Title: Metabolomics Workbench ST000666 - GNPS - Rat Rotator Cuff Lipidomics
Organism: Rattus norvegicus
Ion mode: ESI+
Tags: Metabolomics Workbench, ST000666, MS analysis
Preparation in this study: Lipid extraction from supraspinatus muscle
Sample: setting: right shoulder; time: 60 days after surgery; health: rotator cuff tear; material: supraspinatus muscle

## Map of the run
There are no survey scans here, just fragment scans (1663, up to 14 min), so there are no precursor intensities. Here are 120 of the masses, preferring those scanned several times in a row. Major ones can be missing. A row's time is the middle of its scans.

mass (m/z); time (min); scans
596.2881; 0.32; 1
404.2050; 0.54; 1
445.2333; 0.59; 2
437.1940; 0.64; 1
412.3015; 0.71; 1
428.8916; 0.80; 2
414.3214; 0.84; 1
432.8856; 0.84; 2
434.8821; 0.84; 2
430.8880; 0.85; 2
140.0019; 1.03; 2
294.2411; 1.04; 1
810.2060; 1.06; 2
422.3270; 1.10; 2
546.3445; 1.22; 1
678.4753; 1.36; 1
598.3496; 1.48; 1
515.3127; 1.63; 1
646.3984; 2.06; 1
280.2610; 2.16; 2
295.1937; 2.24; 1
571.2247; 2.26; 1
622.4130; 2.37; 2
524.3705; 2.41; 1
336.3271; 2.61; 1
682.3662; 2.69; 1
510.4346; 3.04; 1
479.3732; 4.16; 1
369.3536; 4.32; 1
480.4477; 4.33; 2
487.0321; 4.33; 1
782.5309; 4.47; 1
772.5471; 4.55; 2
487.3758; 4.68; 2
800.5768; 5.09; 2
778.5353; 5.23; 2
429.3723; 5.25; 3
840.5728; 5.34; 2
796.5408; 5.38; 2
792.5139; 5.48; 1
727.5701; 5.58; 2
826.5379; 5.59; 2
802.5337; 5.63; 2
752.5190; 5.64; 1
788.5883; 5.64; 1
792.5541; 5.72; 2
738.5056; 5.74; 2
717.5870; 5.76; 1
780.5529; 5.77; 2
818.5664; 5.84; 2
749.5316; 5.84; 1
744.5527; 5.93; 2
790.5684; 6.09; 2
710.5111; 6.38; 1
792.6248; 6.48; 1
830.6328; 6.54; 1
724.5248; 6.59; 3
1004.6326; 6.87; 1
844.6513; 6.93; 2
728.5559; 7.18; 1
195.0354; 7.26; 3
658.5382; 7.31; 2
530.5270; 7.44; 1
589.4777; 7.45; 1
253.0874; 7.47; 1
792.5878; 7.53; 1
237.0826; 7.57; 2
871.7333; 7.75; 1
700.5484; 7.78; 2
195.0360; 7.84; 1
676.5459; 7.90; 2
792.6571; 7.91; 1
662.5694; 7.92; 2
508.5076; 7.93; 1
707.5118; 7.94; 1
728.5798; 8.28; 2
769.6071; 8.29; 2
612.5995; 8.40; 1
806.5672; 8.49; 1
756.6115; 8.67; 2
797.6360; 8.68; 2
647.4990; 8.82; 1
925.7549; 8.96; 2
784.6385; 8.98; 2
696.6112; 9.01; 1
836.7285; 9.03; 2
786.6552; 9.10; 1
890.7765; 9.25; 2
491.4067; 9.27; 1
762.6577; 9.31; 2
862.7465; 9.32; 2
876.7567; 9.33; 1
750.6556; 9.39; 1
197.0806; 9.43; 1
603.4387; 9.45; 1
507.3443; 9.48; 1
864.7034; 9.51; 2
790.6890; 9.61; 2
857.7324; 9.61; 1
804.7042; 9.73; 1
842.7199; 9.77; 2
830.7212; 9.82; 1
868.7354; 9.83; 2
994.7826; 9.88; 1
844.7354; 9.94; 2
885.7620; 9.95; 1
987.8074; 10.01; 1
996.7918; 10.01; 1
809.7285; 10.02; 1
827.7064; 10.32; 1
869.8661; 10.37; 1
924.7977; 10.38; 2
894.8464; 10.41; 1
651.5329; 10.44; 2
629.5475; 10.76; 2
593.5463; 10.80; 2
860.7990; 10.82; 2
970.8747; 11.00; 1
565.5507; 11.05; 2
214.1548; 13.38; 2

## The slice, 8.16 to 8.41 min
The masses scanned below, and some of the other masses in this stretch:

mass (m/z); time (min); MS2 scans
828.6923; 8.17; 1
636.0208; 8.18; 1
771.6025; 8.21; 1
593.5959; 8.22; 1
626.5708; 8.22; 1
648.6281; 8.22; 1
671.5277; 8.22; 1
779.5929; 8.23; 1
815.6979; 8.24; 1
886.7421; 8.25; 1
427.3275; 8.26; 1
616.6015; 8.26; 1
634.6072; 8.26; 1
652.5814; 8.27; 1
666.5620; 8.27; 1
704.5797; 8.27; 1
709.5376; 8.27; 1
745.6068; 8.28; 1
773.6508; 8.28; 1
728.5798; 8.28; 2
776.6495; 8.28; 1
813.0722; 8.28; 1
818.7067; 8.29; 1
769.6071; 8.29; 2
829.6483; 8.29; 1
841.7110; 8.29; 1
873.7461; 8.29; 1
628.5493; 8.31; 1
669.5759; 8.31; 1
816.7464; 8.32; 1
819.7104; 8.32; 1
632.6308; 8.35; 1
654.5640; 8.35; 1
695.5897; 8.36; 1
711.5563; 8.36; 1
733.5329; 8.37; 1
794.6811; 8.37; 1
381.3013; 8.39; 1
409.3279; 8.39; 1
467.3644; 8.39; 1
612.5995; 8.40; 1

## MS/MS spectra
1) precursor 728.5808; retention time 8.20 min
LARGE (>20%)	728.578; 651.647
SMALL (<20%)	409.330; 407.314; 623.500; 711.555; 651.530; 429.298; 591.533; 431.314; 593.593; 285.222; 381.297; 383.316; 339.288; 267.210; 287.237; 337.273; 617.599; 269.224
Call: Tentative composition C45H78NO6+. A better scan would help confirm this.
Annotated peaks: 728.578 precursor | 711.555 C45H75O6+ | 651.530 C43H71O4+ | 623.500 C41H67O4+ | 591.533 C38H71O4+ | 431.314 C27H43O4+ | 429.298 C27H41O4+ | 409.330 C25H45O4+ | 407.314 C25H43O4+ | 383.316 C23H43O4+ | 339.288 C21H39O3+ | 285.222 C20H29O+ | 267.210 C20H27+

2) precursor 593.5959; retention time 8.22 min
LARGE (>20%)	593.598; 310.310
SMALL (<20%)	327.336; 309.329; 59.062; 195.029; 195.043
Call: [M+H]+ of C38H76N2O2; probably CCCCCCCCCCCCCCCCCC(=O)NCCNC(=O)CCCCCCCCCCCCCCCCC or a near isomer. Likely class: Fatty Acyls.
Annotated peaks: 593.598 precursor | 327.336 C20H43N2O+ | 310.310 C20H40NO+

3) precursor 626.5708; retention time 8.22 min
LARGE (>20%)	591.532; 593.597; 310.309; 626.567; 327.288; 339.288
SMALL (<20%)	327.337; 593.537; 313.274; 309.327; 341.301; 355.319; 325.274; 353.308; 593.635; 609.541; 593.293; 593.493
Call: The ion is C38H76NO5+. A better scan would help confirm this.
Annotated peaks: 626.567 precursor | 591.532 C38H71O4+ | 355.319 C22H43O3+ | 339.288 C21H39O3+ | 327.288 C20H39O3+ | 325.274 C20H37O3+ | 313.274 C19H37O3+ | 310.309 C20H40NO+

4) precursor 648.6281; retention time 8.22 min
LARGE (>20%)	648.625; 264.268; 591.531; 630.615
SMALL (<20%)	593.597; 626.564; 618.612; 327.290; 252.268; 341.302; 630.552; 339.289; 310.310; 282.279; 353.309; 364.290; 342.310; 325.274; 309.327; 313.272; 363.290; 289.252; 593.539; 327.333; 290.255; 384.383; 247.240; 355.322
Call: Fragments are those of a ceramide. Mass fits Cer 18:1;O2/24:1, C42H81NO3, as [M+H]+.
Annotated peaks: 648.625 precursor | 630.615 C42H80NO2+ | 384.383 C24H50NO2+ | 339.289 C21H39O3+ | 327.290 C20H39O3+ | 325.274 C20H37O3+ | 313.272 C19H37O3+ | 310.310 C20H40NO+ | 289.252 C20H33O+ | 282.279 C18H36NO+ | 264.268 C18H34N+ | 252.268 C17H34N+

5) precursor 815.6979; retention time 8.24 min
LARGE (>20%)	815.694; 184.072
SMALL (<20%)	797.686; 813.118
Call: sphingomyelin; SM 42:1;O2; C47H95N2O6P; [M+H]+. Only the total of carbons and double bonds is known.
Annotated peaks: 815.694 precursor | 797.686 C47H94N2O5P+ | 184.072 C5H15NO4P+

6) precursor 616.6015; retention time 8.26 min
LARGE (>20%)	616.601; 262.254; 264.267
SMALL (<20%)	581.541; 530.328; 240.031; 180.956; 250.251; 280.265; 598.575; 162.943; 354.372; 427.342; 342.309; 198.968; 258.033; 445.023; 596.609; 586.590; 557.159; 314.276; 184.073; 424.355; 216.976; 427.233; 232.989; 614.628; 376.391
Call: Tentative composition C41H78NO2+.

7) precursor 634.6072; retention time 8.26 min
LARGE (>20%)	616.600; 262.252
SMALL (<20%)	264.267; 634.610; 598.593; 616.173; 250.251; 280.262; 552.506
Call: Ion C41H80NO3+, likely [M+H]+ of C41H79NO3; structure open.
Annotated peaks: 634.610 precursor | 616.600 C41H78NO2+ | 598.593 C41H76NO+ | 280.262 C18H34NO+ | 264.267 C18H34N+ | 262.252 C18H32N+ | 250.251 C17H32N+

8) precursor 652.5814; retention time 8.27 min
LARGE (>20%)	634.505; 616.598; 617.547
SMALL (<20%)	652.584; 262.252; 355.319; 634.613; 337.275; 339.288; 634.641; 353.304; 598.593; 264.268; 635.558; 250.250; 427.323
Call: Tentative composition C40H78NO5+. A better scan would help confirm this. Some main peaks are unassigned, so the spectrum may be mixed.

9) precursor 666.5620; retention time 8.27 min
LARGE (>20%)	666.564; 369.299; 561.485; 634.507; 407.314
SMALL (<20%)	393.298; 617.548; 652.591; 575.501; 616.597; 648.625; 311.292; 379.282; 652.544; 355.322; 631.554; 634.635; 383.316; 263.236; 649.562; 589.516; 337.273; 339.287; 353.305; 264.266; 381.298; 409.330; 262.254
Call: Ion C40H76NO6+, likely [M+NH4]+ of C40H72O6; structure open.
Annotated peaks: 666.564 precursor | 649.562 C40H75NO5+• | 631.554 C40H73NO4+• | 589.516 C38H69O4+ | 575.501 C37H67O4+ | 561.485 C36H65O4+ | 409.330 C25H45O4+ | 407.314 C25H43O4+ | 393.298 C24H41O4+ | 383.316 C23H43O4+ | 381.298 C23H41O4+ | 379.282 C23H39O4+ | 369.299 C22H41O4+ | 355.322 C22H43O3+ | 353.305 C22H41O3+ | 337.273 C21H37O3+ | 311.292 C20H39O2+ | 263.236 C18H31O+

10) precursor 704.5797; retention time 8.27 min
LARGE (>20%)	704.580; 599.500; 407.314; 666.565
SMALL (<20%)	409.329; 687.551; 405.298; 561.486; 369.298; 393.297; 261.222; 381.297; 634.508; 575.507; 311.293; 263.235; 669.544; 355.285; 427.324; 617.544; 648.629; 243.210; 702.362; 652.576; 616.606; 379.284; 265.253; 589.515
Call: The ion is C43H78NO6+. Likely class: Glycerolipids.
Annotated peaks: 704.580 precursor | 669.544 C43H73O5+ | 666.565 C40H76NO6+ | 599.500 C39H67O4+ | 561.486 C36H65O4+ | 409.329 C25H45O4+ | 407.314 C25H43O4+ | 405.298 C25H41O4+ | 393.297 C24H41O4+ | 369.298 C22H41O4+ | 355.285 C21H39O4+ | 311.293 C20H39O2+ | 261.222 C18H29O+

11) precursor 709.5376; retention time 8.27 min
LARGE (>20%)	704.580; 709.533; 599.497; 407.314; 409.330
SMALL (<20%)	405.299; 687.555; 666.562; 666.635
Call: Tentative composition C43H74NaO6+. This ion alone may not settle the call.

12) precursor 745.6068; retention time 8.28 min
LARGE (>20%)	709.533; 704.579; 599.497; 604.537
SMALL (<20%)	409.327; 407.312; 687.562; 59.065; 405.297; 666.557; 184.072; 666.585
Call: The ion is C45H81N2O6+. This ion alone may not settle the call.
Annotated peaks: 704.579 C43H78NO6+ | 599.497 C34H67N2O6+ | 409.327 C20H45N2O6+ | 407.312 C20H43N2O6+ | 405.297 C20H41N2O6+

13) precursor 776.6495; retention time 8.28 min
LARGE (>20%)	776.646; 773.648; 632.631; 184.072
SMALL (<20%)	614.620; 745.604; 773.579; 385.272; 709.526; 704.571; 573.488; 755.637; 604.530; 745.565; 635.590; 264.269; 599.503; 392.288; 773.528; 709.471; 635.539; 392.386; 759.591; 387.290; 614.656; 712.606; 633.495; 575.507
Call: ether phosphatidylcholine; PC O-36:0; C44H90NO7P; [M+H]+. Only the total of carbons and double bonds is known.
Annotated peaks: 776.646 precursor | 635.539 C36H76O6P+ | 632.631 C42H82NO2+ | 614.656 C43H84N+ | 614.620 C42H80NO+ | 387.290 C25H39O3+ | 264.269 C18H34N+ | 184.072 C5H15NO4P+

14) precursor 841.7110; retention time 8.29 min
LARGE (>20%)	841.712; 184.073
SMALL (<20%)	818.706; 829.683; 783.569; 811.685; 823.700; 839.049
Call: Lipid: SM 44:2;O2 (C49H97N2O6P, [M+H]+).
Annotated peaks: 841.712 precursor | 823.700 C49H96N2O5P+ | 184.073 C5H15NO4P+

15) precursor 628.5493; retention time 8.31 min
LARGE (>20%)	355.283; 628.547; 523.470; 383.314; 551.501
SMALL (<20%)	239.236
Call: The ion is C37H74NO6+.
Annotated peaks: 628.547 precursor | 551.501 C35H67O4+ | 523.470 C33H63O4+ | 383.314 C23H43O4+ | 355.283 C21H39O4+

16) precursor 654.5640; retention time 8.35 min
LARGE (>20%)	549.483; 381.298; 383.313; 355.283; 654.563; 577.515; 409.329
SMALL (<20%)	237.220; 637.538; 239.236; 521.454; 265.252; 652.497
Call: Lipid: TG 36:1 (C39H72O6, [M+NH4]+).
Annotated peaks: 654.563 precursor | 637.538 C39H73O6+ | 577.515 C37H69O4+ | 521.454 C33H61O4+ | 409.329 C25H45O4+ | 383.313 C23H43O4+ | 381.298 C23H41O4+ | 355.283 C21H39O4+ | 239.236 C16H31O+ | 237.220 C16H29O+

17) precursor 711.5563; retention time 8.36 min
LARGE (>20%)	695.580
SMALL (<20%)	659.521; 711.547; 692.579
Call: Tentative composition C45H75O6+. This ion alone may not settle the call. Some main peaks are unassigned, so the spectrum may be mixed.

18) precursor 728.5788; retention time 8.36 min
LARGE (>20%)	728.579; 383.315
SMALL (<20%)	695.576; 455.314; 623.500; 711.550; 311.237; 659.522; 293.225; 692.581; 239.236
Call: Ion C45H78NO6+, likely [M+NH4]+ of C45H74O6; structure open.
Annotated peaks: 728.579 precursor | 659.522 C41H71O6+ | 623.500 C41H67O4+ | 455.314 C29H43O4+ | 383.315 C23H43O4+ | 311.237 C22H31O+ | 293.225 C22H29+

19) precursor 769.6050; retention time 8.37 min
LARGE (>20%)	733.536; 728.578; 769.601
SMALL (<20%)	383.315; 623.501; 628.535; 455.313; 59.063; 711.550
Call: The ion is C47H81N2O6+. This ion alone may not settle the call.

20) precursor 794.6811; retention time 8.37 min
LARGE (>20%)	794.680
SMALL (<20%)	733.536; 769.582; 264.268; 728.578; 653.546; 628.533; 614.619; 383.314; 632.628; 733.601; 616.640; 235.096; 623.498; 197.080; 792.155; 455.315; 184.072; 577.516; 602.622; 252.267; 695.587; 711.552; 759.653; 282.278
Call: Losses from the precursor: C6H10O5 to 632.628, C6H12O6 to 614.619. No confident formula. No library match.

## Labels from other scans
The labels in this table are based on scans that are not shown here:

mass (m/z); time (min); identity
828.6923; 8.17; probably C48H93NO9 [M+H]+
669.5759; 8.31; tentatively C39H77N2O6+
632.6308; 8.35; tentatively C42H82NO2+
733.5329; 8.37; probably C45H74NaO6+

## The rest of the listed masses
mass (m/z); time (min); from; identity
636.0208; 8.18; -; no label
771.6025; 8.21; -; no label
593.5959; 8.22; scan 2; likely CCCCCCCCCCCCCCCCCC(=O)NCCNC(=O)CCCCCCCCCCCCCCCCC or an isomer, C38H76N2O2 [M+H]+, usually a lab contaminant
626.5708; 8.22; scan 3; probably C38H76NO5+
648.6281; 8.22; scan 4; Cer 18:1;O2/24:1, C42H81NO3 [M+H]+
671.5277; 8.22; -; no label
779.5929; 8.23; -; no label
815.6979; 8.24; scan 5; SM 42:1;O2, C47H95N2O6P [M+H]+
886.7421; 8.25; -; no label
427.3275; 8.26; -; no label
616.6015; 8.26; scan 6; tentatively C41H78NO2+
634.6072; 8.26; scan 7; probably C41H79NO3 [M+H]+
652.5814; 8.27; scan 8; tentatively C40H78NO5+ (the spectrum may be mixed)
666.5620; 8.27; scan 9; probably C40H72O6 [M+NH4]+
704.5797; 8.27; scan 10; C43H78NO6+
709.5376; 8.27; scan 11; tentatively C43H74NaO6+
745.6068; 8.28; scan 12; probably C45H81N2O6+
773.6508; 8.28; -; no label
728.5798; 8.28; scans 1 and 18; probably C45H74O6 [M+NH4]+
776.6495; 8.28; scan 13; PC O-36:0, C44H90NO7P [M+H]+
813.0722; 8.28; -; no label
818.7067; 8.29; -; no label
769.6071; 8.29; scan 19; probably C47H81N2O6+
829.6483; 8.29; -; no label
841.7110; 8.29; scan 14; SM 44:2;O2, C49H97N2O6P [M+H]+
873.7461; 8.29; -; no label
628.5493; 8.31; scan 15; C37H74NO6+
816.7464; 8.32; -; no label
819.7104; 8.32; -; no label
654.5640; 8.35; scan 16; TG 36:1, C39H72O6 [M+NH4]+
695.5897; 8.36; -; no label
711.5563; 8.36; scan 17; tentatively C45H75O6+ (the spectrum may be mixed)
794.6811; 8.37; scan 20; no label
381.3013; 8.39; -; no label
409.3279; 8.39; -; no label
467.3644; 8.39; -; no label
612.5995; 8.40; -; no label